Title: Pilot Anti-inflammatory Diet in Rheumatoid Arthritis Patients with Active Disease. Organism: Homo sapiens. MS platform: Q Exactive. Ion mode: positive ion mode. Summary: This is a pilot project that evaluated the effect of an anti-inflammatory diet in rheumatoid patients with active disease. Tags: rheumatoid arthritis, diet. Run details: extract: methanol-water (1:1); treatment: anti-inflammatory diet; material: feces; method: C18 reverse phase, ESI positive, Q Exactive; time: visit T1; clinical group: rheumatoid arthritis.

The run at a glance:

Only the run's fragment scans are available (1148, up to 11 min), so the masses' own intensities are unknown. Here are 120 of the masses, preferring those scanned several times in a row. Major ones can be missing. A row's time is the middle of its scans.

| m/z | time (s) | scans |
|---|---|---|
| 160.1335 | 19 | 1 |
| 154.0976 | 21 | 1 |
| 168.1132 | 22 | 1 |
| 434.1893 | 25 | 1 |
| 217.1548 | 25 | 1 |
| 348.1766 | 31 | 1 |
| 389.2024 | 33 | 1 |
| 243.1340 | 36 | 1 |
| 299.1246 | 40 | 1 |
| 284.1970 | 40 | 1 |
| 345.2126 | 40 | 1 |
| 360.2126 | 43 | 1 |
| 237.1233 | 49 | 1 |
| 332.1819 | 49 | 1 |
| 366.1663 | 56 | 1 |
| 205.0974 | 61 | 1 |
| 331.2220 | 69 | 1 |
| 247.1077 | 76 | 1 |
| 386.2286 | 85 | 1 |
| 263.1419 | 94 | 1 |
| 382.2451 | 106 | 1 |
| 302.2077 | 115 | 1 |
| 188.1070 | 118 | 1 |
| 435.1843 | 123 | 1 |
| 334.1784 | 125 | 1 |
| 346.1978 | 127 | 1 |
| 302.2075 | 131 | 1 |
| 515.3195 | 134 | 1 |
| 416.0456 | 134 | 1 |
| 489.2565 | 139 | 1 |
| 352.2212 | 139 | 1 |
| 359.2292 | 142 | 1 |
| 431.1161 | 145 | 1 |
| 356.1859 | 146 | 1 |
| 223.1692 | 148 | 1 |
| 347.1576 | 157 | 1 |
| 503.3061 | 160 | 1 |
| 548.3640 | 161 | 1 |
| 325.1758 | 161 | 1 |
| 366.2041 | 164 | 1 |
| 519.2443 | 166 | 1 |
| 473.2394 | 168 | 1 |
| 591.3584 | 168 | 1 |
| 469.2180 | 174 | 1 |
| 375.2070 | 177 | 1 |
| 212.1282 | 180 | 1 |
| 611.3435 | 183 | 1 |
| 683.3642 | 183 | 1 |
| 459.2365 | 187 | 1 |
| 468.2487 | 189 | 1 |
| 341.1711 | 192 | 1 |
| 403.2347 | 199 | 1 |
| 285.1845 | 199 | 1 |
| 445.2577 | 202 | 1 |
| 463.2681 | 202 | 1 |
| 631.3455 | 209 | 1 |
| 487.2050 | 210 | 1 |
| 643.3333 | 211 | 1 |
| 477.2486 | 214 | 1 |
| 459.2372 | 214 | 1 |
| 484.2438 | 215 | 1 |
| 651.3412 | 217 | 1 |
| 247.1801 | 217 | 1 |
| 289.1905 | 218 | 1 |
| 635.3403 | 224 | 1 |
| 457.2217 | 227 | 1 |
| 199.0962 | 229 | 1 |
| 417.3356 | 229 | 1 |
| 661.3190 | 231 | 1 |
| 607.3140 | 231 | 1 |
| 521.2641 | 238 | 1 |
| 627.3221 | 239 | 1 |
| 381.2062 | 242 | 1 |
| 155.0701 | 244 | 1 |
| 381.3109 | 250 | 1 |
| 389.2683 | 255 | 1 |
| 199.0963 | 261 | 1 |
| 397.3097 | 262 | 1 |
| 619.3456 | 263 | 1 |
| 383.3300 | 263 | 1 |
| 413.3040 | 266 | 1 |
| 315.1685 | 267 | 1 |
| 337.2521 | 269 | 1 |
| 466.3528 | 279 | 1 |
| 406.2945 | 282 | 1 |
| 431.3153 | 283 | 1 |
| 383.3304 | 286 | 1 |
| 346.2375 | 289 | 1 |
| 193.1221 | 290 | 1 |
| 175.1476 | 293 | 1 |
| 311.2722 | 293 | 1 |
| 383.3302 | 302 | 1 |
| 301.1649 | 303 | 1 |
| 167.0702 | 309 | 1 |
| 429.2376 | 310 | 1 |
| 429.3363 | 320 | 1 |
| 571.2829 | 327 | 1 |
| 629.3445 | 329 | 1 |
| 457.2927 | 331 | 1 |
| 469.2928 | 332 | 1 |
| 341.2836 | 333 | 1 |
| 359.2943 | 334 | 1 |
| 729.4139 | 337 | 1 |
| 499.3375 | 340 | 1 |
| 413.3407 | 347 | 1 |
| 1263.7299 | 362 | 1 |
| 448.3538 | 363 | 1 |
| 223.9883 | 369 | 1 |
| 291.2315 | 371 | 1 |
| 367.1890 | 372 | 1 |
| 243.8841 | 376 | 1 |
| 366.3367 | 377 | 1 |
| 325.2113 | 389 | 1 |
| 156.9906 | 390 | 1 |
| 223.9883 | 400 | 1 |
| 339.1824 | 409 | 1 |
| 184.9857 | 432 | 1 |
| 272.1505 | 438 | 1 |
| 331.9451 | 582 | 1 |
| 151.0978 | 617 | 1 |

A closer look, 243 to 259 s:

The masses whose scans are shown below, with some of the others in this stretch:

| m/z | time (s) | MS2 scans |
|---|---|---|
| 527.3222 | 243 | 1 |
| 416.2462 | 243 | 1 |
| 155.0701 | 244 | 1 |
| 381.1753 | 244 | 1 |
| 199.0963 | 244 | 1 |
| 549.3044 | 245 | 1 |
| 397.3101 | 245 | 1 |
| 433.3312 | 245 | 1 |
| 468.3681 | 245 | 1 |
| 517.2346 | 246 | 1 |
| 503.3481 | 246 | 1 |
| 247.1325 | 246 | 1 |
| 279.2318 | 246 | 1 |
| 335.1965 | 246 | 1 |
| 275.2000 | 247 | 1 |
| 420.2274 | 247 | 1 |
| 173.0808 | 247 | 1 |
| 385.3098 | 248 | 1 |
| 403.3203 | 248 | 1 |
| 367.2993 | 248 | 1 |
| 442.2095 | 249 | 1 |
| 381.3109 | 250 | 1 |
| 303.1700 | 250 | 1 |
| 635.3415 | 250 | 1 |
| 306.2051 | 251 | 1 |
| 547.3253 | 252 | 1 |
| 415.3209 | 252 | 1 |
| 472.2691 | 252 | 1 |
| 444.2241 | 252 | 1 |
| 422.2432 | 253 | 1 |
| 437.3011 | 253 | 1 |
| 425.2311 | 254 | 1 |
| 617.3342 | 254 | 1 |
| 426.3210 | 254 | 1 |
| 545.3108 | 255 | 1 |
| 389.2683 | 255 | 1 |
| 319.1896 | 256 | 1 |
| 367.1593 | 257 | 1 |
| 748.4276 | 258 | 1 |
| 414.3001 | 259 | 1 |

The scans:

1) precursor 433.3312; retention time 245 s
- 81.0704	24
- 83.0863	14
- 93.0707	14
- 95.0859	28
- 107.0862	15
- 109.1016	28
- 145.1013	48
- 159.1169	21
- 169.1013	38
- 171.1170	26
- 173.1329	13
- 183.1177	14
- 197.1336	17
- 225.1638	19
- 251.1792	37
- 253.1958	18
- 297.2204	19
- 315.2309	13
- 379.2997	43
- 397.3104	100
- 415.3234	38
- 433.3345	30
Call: Ion formula C27H45O4+; adduct and structure open. Estimated probability 1.00. Likely class: Steroids and steroid derivatives.
Assigned peaks: 81.0704: C6H9+; 83.0863: C6H11+; 93.0707: C7H9+; 95.0859: C7H11+; 107.0862: C8H11+; 109.1016: C8H13+; 145.1013: C11H13+; 159.1169: C12H15+; 169.1013: C13H13+; 171.1170: C13H15+; 173.1329: C13H17+; 183.1177: C14H15+; 197.1336: C15H17+; 225.1638: C17H21+; 379.2997: C27H39O+ (3 H2O lost); 397.3104: C27H41O2+ (2 H2O lost); 433.3345: precursor

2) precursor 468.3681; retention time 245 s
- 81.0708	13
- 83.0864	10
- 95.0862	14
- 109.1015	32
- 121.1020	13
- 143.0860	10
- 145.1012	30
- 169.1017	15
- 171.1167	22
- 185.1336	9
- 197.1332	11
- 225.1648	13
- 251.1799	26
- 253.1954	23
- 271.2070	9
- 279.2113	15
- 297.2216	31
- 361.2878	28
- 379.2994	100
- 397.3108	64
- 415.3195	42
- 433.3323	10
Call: Ion C27H50NO5+, likely [M+NH4]+ of C27H46O5; structure open. Estimated probability 0.94. Likely class: Steroids and steroid derivatives.
Assigned peaks: 81.0708: C6H9+; 83.0864: C6H11+; 95.0862: C7H11+; 109.1015: C8H13+; 121.1020: C9H13+; 143.0860: C11H11+; 145.1012: C11H13+; 169.1017: C13H13+; 171.1167: C13H15+; 185.1336: C14H17+; 197.1332: C15H17+; 225.1648: C17H21+; 251.1799: C19H23+; 253.1954: C19H25+; 379.2994: C27H39O+; 397.3108: C27H41O2+; 433.3323: C27H45O4+ (H2O + NH3 lost)

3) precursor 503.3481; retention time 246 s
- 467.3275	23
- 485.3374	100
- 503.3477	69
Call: Best ion formula, uncertain: C29H47N2O5+. Another ion of the same compound would help confirm this. Estimated probability 0.86.
Assigned peaks: 467.3275: C29H43N2O3+ (2 H2O lost); 485.3374: C29H45N2O4+ (H2O lost); 503.3477: precursor

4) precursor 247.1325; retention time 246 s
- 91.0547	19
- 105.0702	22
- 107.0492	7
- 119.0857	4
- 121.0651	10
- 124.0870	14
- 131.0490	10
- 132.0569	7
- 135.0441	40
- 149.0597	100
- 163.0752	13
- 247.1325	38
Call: Ion formula C15H19O3+; adduct and structure open. Estimated probability 1.00.
Assigned peaks: 91.0547: C7H7+ (C8H12O3 lost); 105.0702: C8H9+ (C7H10O3 lost); 107.0492: C7H7O+ (C8H12O2 lost); 119.0857: C9H11+ (C6H8O3 lost); 121.0651: C8H9O+ (C7H10O2 lost); 131.0490: C9H7O+ (C6H12O2 lost); 135.0441: C8H7O2+ (C7H12O lost); 149.0597: C9H9O2+ (C6H10O lost); 163.0752: C10H11O2+ (C5H8O lost); 247.1325: precursor

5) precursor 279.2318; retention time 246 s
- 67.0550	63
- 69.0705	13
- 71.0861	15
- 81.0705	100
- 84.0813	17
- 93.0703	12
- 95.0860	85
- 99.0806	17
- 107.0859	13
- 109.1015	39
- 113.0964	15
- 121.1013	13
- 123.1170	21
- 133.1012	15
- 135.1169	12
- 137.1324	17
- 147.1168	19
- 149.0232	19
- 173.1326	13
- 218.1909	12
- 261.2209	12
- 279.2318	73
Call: [M+H-H2O]+ of FA 18:2;O, C18H32O3; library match, given at the level the spectrum supports. Class: fatty acid.
Assigned peaks: 67.0550: C5H7+; 69.0705: C5H9+; 71.0861: C5H11+; 81.0705: C6H9+ (C12H22O2 lost); 93.0703: C7H9+ (C11H22O2 lost); 95.0860: C7H11+ (C11H20O2 lost); 99.0806: C6H11O+ (C12H20O lost); 107.0859: C8H11+ (C10H20O2 lost); 109.1015: C8H13+ (C10H18O2 lost); 113.0964: C7H13O+ (C11H18O lost); 121.1013: C9H13+ (C9H18O2 lost); 123.1170: C9H15+ (C9H16O2 lost); 133.1012: C10H13+ (C8H18O2 lost); 135.1169: C10H15+ (C8H16O2 lost); 137.1324: C10H17+ (C8H14O2 lost); 147.1168: C11H15+ (C7H16O2 lost); 261.2209: C18H29O+ (H2O lost); 279.2318: precursor

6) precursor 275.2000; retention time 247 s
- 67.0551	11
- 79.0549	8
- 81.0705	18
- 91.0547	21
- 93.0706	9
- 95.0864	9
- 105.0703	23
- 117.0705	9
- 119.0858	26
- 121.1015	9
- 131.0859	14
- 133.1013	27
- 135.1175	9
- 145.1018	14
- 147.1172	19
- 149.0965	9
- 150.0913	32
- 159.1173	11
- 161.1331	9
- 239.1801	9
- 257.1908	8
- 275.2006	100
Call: Ion formula C18H27O2+; adduct and structure open. Estimated probability 1.00.
Assigned peaks: 67.0551: C5H7+; 79.0549: C6H7+ (C12H20O2 lost); 81.0705: C6H9+ (C12H18O2 lost); 91.0547: C7H7+ (C11H20O2 lost); 93.0706: C7H9+ (C11H18O2 lost); 95.0864: C7H11+ (C11H16O2 lost); 105.0703: C8H9+ (C10H18O2 lost); 117.0705: C9H9+ (C9H18O2 lost); 119.0858: C9H11+ (C9H16O2 lost); 121.1015: C9H13+ (C9H14O2 lost); 131.0859: C10H11+ (C8H16O2 lost); 133.1013: C10H13+ (C8H14O2 lost); 135.1175: C10H15+ (C8H12O2 lost); 145.1018: C11H13+ (C7H14O2 lost); 147.1172: C11H15+ (C7H12O2 lost); 149.0965: C10H13O+ (C8H14O lost); 159.1173: C12H15+ (C6H12O2 lost); 161.1331: C12H17+ (C6H10O2 lost); 239.1801: C18H23+ (2 H2O lost); 257.1908: C18H25O+ (H2O lost); 275.2006: precursor

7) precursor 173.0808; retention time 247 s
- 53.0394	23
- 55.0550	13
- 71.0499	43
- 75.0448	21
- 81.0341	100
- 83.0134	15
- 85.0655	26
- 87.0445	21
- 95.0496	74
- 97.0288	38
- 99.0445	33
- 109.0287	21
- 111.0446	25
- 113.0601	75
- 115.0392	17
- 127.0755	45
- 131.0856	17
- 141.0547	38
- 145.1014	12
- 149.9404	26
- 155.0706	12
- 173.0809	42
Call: Ion formula C8H13O4+; adduct and structure open. Estimated probability 1.00.
Assigned peaks: 53.0394: C4H5+ (C4H8O4 lost); 55.0550: C4H7+ (C4H6O4 lost); 71.0499: C4H7O+ (C4H6O3 lost); 75.0448: C3H7O2+ (C5H6O2 lost); 81.0341: C5H5O+ (C3H8O3 lost); 83.0134: C4H3O2+ (C4H10O2 lost); 85.0655: C5H9O+ (C3H4O3 lost); 87.0445: C4H7O2+ (C4H6O2 lost); 95.0496: C6H7O+ (C2H6O3 lost); 97.0288: C5H5O2+ (C3H8O2 lost); 99.0445: C5H7O2+ (C3H6O2 lost); 109.0287: C6H5O2+; 111.0446: C6H7O2+ (C2H6O2 lost); 113.0601: C6H9O2+ (C2H4O2 lost); 115.0392: C5H7O3+ (C3H6O lost); 127.0755: C7H11O2+ (CH2O2 lost); 141.0547: C7H9O3+ (CH4O lost); 155.0706: C8H11O3+ (H2O lost); 173.0809: precursor

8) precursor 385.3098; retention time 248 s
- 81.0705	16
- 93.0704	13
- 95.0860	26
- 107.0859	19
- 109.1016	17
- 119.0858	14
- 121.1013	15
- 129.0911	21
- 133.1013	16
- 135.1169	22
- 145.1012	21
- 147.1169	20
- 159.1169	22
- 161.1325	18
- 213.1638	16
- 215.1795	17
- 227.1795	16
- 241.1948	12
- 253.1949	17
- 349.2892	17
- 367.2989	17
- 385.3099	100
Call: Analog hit: 24-oxocholesterol (LMST01010133) | CC(C)C(=O)CCC(C)C1CCC2C3CC=C4CC(O)CCC4(C)C3CCC12C | [M+H-H2O]+ | delta +1.9793 | +O -CH2. 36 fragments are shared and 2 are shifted. Ion formula C26H41O2+. The link is tentative.
Assigned peaks: 81.0705: C6H9+; 93.0704: C7H9+; 95.0860: C7H11+; 107.0859: C8H11+; 109.1016: C8H13+; 119.0858: C9H11+; 121.1013: C9H13+; 129.0911: C7H13O2+; 133.1013: C10H13+; 135.1169: C10H15+; 145.1012: C11H13+; 147.1169: C11H15+; 159.1169: C12H15+; 161.1325: C12H17+; 213.1638: C16H21+ (C10H20O2 lost); 215.1795: C16H23+ (C10H18O2 lost); 253.1949: C19H25+ (C7H16O2 lost); 367.2989: C26H39O+ (H2O lost); 385.3099: precursor

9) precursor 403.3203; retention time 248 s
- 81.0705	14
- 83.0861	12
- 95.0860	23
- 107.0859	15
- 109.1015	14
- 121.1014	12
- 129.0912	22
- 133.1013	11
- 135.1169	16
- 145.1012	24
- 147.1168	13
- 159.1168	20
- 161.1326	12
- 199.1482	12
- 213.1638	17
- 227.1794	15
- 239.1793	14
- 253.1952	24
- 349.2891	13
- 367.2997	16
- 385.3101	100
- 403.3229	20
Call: Ion formula C26H43O3+; adduct and structure open. Estimated probability 1.00. Likely class: Steroids and steroid derivatives.
Assigned peaks: 81.0705: C6H9+; 83.0861: C6H11+; 95.0860: C7H11+; 107.0859: C8H11+; 109.1015: C8H13+; 121.1014: C9H13+; 129.0912: C7H13O2+; 133.1013: C10H13+; 135.1169: C10H15+; 145.1012: C11H13+; 147.1168: C11H15+; 159.1168: C12H15+; 161.1326: C12H17+; 199.1482: C15H19+; 213.1638: C16H21+ (C10H22O3 lost); 227.1794: C17H23+ (C9H20O3 lost); 349.2891: C26H37+ (3 H2O lost); 367.2997: C26H39O+ (2 H2O lost); 385.3101: C26H41O2+ (H2O lost); 403.3229: precursor

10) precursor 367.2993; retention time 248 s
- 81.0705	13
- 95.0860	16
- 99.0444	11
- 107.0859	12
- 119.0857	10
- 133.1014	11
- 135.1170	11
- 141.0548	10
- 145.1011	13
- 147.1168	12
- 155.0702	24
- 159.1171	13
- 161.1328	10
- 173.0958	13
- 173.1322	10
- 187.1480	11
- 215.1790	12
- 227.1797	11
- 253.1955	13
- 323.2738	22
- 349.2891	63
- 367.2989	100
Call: Ion formula C26H39O+; adduct and structure open. Estimated probability 0.97. Likely class: Steroids and steroid derivatives.
Assigned peaks: 81.0705: C6H9+; 95.0860: C7H11+; 107.0859: C8H11+; 119.0857: C9H11+; 133.1014: C10H13+; 135.1170: C10H15+; 145.1011: C11H13+; 147.1168: C11H15+; 159.1171: C12H15+; 161.1328: C12H17+; 173.0958: C12H13O+ (C14H26 lost); 173.1322: C13H17+ (C13H22O lost); 187.1480: C14H19+ (C12H20O lost); 215.1790: C16H23+ (C10H16O lost); 227.1797: C17H23+ (C9H16O lost); 253.1955: C19H25+ (C7H14O lost); 323.2738: C24H35+ (C2H4O lost); 349.2891: C26H37+ (H2O lost); 367.2989: precursor

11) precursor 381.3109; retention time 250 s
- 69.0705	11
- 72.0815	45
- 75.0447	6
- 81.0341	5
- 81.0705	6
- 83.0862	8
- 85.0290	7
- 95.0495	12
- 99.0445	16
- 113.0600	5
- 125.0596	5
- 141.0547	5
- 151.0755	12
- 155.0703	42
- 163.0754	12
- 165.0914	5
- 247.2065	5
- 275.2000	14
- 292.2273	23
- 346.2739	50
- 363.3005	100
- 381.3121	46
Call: Ion C22H41N2O3+, likely [M+H]+ of C22H40N2O3; structure open. Estimated probability 0.79.
Assigned peaks: 69.0705: C5H9+; 72.0815: C4H10N+; 75.0447: C3H7O2+; 81.0341: C5H5O+; 81.0705: C6H9+; 83.0862: C6H11+; 85.0290: C4H5O2+; 95.0495: C6H7O+; 99.0445: C5H7O2+; 113.0600: C6H9O2+; 125.0596: C7H9O2+; 141.0547: C7H9O3+; 151.0755: C9H11O2+; 155.0703: C8H11O3+; 163.0754: C10H11O2+; 165.0914: C10H13O2+; 247.2065: C17H27O+ (C5H14N2O2 lost); 292.2273: C18H30NO2+ (C4H11NO lost); 346.2739: C22H36NO2+ (H2O + NH3 lost); 363.3005: C22H39N2O2+ (H2O lost); 381.3121: precursor

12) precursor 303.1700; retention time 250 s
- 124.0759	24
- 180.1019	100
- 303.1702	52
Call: Best ion formula, uncertain: C17H23N2O3+. Estimated probability 0.53.
Assigned peaks: 124.0759: C7H10NO+ (C10H13NO2 lost); 180.1019: C10H14NO2+ (C7H9NO lost); 303.1702: precursor

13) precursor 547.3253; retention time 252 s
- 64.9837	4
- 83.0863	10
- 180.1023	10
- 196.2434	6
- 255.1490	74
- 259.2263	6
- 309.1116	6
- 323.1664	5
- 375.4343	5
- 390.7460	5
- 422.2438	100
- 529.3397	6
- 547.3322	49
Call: Best ion formula, uncertain: C32H43N4O4+. This scan alone may not settle the call. Estimated probability 0.59.
Assigned peaks: 83.0863: C6H11+; 180.1023: C10H14NO2+; 255.1490: C16H19N2O+; 259.2263: C15H31O3+; 422.2438: C25H32N3O3+ (C7H11NO lost); 547.3322: precursor

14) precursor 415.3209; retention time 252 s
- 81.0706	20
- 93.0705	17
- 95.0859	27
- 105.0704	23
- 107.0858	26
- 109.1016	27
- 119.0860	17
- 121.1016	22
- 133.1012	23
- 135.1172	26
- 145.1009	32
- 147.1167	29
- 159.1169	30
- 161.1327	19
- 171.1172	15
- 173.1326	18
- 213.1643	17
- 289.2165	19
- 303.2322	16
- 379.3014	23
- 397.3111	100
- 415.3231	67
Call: Ion formula C27H43O3+; adduct and structure open. Estimated probability 1.00. Likely class: Steroids and steroid derivatives.
Assigned peaks: 81.0706: C6H9+; 93.0705: C7H9+; 95.0859: C7H11+; 105.0704: C8H9+; 107.0858: C8H11+; 109.1016: C8H13+; 119.0860: C9H11+; 121.1016: C9H13+; 133.1012: C10H13+; 135.1172: C10H15+; 145.1009: C11H13+; 147.1167: C11H15+; 159.1169: C12H15+; 161.1327: C12H17+; 171.1172: C13H15+; 173.1326: C13H17+; 213.1643: C16H21+; 289.2165: C19H29O2+ (C8H14O lost); 303.2322: C20H31O2+ (C7H12O lost); 379.3014: C27H39O+ (2 H2O lost); 397.3111: C27H41O2+ (H2O lost); 415.3231: precursor

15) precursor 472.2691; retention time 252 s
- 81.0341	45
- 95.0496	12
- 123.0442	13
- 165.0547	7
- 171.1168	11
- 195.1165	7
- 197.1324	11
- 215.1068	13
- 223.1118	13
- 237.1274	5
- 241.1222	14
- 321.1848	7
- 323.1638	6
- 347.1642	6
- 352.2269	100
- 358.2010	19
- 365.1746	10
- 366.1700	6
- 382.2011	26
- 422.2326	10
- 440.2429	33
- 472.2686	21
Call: Ion C27H38NO6+, likely [M+H]+ of C27H37NO6; structure open. Estimated probability 0.81.
Assigned peaks: 81.0341: C5H5O+; 95.0496: C6H7O+; 123.0442: C7H7O2+; 165.0547: C9H9O3+; 171.1168: C13H15+; 195.1165: C15H15+; 197.1324: C15H17+; 215.1068: C14H15O2+; 223.1118: C16H15O+; 237.1274: C17H17O+; 241.1222: C16H17O2+; 321.1848: C22H25O2+ (C5H13NO4 lost); 323.1638: C21H23O3+ (C6H15NO3 lost); 352.2269: C23H30NO2+ (C4H8O4 lost); 358.2010: C21H28NO4+ (C6H10O2 lost); 382.2011: C23H28NO4+ (C4H10O2 lost); 422.2326: C26H32NO4+; 440.2429: C26H34NO5+ (CH4O lost); 472.2686: precursor

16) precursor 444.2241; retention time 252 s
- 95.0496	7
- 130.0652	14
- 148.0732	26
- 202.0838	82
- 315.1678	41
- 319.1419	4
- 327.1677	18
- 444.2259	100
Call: Best ion formula, uncertain: C25H31N3NaO3+. Estimated probability 0.89. Likely class: Indoles and derivatives.
Assigned peaks: 95.0496: C6H7O+; 130.0652: C9H8N+; 148.0732: C7H11NNaO+; 202.0838: C10H13NNaO2+; 315.1678: C16H24N2NaO3+ (C9H7N lost); 319.1419: C18H20N2NaO2+ (C7H11NO lost); 327.1677: C17H24N2NaO3+ (C8H7N lost); 444.2259: precursor

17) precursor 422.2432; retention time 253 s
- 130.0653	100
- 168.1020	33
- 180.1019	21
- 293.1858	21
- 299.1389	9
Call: Ion formula C25H32N3O3+; adduct and structure open. Estimated probability 0.94.
Assigned peaks: 130.0653: C9H8N+; 168.1020: C9H14NO2+; 180.1019: C10H14NO2+; 293.1858: C16H25N2O3+ (C9H7N lost); 299.1389: C17H19N2O3+ (C8H13N lost)

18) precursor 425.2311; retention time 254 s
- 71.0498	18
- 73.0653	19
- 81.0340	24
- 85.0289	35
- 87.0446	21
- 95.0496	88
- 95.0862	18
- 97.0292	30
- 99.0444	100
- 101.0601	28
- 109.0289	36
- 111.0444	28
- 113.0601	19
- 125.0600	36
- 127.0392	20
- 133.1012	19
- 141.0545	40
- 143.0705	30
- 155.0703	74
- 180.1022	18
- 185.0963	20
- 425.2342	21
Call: Ranked ion formulas (unconfirmed): C26H33O5+, score 0.74; C18H37N2O7S+, score 0.14. If C26H33O5+: assigned ions: 185.0963 C13H13O+, 155.0703 C8H11O3+, 143.0705 C7H11O3+, 141.0545 C7H9O3+, 133.1012 C10H13+, 127.0392 C6H7O3+, 125.0600 C7H9O2+, 113.0601 C6H9O2+, 111.0444 C6H7O2+, 109.0289 C6H5O2+, 101.0601 C5H9O2+, 99.0444 C5H7O2+, 97.0292 C5H5O2+, 95.0862 C7H11+, 95.0496 C6H7O+, 87.0446 C4H7O2+, 85.0289 C4H5O2+, 81.0340 C5H5O+, 73.0653 C4H9O+, 71.0498 C4H7O+.

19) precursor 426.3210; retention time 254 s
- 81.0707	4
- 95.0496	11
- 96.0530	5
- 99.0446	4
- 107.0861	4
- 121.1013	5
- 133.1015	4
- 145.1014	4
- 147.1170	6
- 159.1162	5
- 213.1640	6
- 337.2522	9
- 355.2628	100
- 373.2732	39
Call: Formula C24H40O5, ion [M+NH4]+. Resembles cholic acid (CC(CCC(=O)O)C1CCC2C3C(O)CC4CC(O)CCC4(C)C3CC(O)C12C) but not peak for peak; possibly an isomer. Class: Lipids and lipid-like molecules / Steroids and steroid derivatives.
Assigned peaks: 81.0707: C6H9+; 107.0861: C8H11+; 121.1013: C9H13+; 133.1015: C10H13+; 145.1014: C11H13+; 147.1170: C11H15+; 159.1162: C12H15+; 213.1640: C16H21+; 337.2522: C24H33O+; 355.2628: C24H35O2+; 373.2732: C24H37O3+ (2 H2O + NH3 lost)

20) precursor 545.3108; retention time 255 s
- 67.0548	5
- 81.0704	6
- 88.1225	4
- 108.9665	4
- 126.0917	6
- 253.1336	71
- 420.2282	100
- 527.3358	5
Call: Best ion formula, uncertain: C32H41N4O4+. This scan alone may not settle the call. Estimated probability 0.70.
Assigned peaks: 67.0548: C5H7+; 81.0704: C6H9+; 126.0917: C7H12NO+; 253.1336: C16H17N2O+; 420.2282: C25H30N3O3+ (C7H11NO lost)

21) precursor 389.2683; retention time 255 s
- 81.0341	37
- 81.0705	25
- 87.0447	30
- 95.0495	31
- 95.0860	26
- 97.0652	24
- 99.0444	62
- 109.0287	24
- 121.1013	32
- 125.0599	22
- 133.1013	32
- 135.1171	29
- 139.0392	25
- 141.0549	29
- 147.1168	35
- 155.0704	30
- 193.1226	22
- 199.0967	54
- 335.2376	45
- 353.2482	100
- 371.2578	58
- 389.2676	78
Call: Ion formula C24H37O4+; adduct and structure open. Estimated probability 1.00. Likely class: Steroids and steroid derivatives.
Assigned peaks: 81.0341: C5H5O+; 81.0705: C6H9+; 87.0447: C4H7O2+; 95.0495: C6H7O+; 95.0860: C7H11+; 97.0652: C6H9O+; 99.0444: C5H7O2+; 109.0287: C6H5O2+; 121.1013: C9H13+; 125.0599: C7H9O2+; 133.1013: C10H13+; 135.1171: C10H15+; 139.0392: C7H7O3+; 141.0549: C7H9O3+; 147.1168: C11H15+; 155.0704: C8H11O3+; 193.1226: C12H17O2+ (C12H20O2 lost); 199.0967: C10H15O4+ (C14H22 lost); 335.2376: C24H31O+ (3 H2O lost); 353.2482: C24H33O2+ (2 H2O lost); 371.2578: C24H35O3+ (H2O lost); 389.2676: precursor

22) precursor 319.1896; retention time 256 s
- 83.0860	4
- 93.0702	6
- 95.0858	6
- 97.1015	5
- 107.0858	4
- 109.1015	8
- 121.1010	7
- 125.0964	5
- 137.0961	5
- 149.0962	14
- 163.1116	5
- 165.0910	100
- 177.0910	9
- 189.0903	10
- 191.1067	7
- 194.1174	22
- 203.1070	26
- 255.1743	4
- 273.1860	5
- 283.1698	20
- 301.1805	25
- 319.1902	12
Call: Ion formula C19H27O4+; adduct and structure open. Estimated probability 1.00.
Assigned peaks: 83.0860: C6H11+; 93.0702: C7H9+; 95.0858: C7H11+; 97.1015: C7H13+; 107.0858: C8H11+; 109.1015: C8H13+; 121.1010: C9H13+ (C10H14O4 lost); 125.0964: C8H13O+ (C11H14O3 lost); 137.0961: C9H13O+ (C10H14O3 lost); 149.0962: C10H13O+ (C9H14O3 lost); 163.1116: C11H15O+ (C8H12O3 lost); 165.0910: C10H13O2+ (C9H14O2 lost); 177.0910: C11H13O2+ (C8H14O2 lost); 191.1067: C12H15O2+ (C7H12O2 lost); 203.1070: C13H15O2+ (C6H12O2 lost); 255.1743: C18H23O+ (CH2O2 + H2O lost); 273.1860: C18H25O2+ (CH2O2 lost); 283.1698: C19H23O2+ (2 H2O lost); 301.1805: C19H25O3+ (H2O lost); 319.1902: precursor

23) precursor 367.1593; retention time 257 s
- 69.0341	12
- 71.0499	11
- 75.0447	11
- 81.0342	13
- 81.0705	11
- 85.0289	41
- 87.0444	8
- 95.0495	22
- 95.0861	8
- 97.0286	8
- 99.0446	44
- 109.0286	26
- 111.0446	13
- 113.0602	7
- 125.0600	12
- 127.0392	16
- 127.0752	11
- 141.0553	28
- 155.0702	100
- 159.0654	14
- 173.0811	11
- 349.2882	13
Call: Best ion formula, uncertain: C15H27O10+. Estimated probability 0.88.
Assigned peaks: 69.0341: C4H5O+; 71.0499: C4H7O+; 75.0447: C3H7O2+; 81.0342: C5H5O+; 81.0705: C6H9+; 85.0289: C4H5O2+; 87.0444: C4H7O2+; 95.0495: C6H7O+; 95.0861: C7H11+; 97.0286: C5H5O2+; 99.0446: C5H7O2+; 109.0286: C6H5O2+; 111.0446: C6H7O2+; 113.0602: C6H9O2+; 125.0600: C7H9O2+; 127.0392: C6H7O3+; 127.0752: C7H11O2+; 141.0553: C7H9O3+; 155.0702: C8H11O3+; 159.0654: C7H11O4+; 173.0811: C8H13O4+ (C7H14O6 lost)

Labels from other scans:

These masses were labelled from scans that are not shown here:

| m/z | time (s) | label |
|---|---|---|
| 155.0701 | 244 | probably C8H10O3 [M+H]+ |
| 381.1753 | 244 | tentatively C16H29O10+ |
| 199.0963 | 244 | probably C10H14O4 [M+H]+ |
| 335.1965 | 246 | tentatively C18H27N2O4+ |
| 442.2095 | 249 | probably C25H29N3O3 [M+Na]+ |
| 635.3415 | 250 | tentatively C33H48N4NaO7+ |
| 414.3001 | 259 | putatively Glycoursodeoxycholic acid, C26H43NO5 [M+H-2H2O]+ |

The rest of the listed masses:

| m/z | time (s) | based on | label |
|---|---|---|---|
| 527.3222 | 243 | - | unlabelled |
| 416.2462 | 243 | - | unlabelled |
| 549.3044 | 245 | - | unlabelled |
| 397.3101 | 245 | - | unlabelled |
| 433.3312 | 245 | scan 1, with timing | probably [M+H-H2O]+ of the molecule that gives 468.3681 (C27H46O5) |
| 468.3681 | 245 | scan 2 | probably C27H46O5 [M+NH4]+ |
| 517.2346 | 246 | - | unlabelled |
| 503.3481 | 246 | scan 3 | tentatively C29H47N2O5+ |
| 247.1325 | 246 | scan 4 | C15H19O3+ |
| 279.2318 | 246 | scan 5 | putatively FA 18:2;O, C18H32O3 [M+H-H2O]+ |
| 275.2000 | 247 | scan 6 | C18H27O2+ |
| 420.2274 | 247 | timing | probably [M+H]+ of the molecule that gives 442.2095 (C25H29N3O3) |
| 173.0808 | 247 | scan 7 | C8H13O4+ |
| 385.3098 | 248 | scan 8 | C26H41O2+ |
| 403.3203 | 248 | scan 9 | C26H43O3+ |
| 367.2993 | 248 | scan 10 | C26H39O+ |
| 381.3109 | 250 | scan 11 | probably C22H40N2O3 [M+H]+ |
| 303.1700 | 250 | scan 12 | tentatively C17H23N2O3+ |
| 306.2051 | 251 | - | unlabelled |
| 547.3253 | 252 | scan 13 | tentatively C32H43N4O4+ |
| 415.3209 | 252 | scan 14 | C27H43O3+ |
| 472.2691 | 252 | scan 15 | probably C27H37NO6 [M+H]+ |
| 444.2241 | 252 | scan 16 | tentatively C25H31N3NaO3+ |
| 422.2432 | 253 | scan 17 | C25H32N3O3+ |
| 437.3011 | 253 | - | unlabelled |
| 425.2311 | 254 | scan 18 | unlabelled |
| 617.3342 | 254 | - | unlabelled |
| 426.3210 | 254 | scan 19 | tentatively cholic acid or an isomer, C24H40O5 [M+NH4]+ |
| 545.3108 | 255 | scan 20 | tentatively C32H41N4O4+ |
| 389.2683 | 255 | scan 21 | C24H37O4+ |
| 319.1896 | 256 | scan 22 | C19H27O4+ |
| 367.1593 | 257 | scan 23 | tentatively C15H27O10+ |
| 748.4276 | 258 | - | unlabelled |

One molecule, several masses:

- At 245 s, 2 masses probably come from one molecule, C27H46O5: 468.3681 [M+NH4]+ and 433.3312 [M+H-H2O]+.
- At 249 s, 2 masses probably come from one molecule, C25H29N3O3: 442.2095 [M+Na]+ and 420.2274 [M+H]+.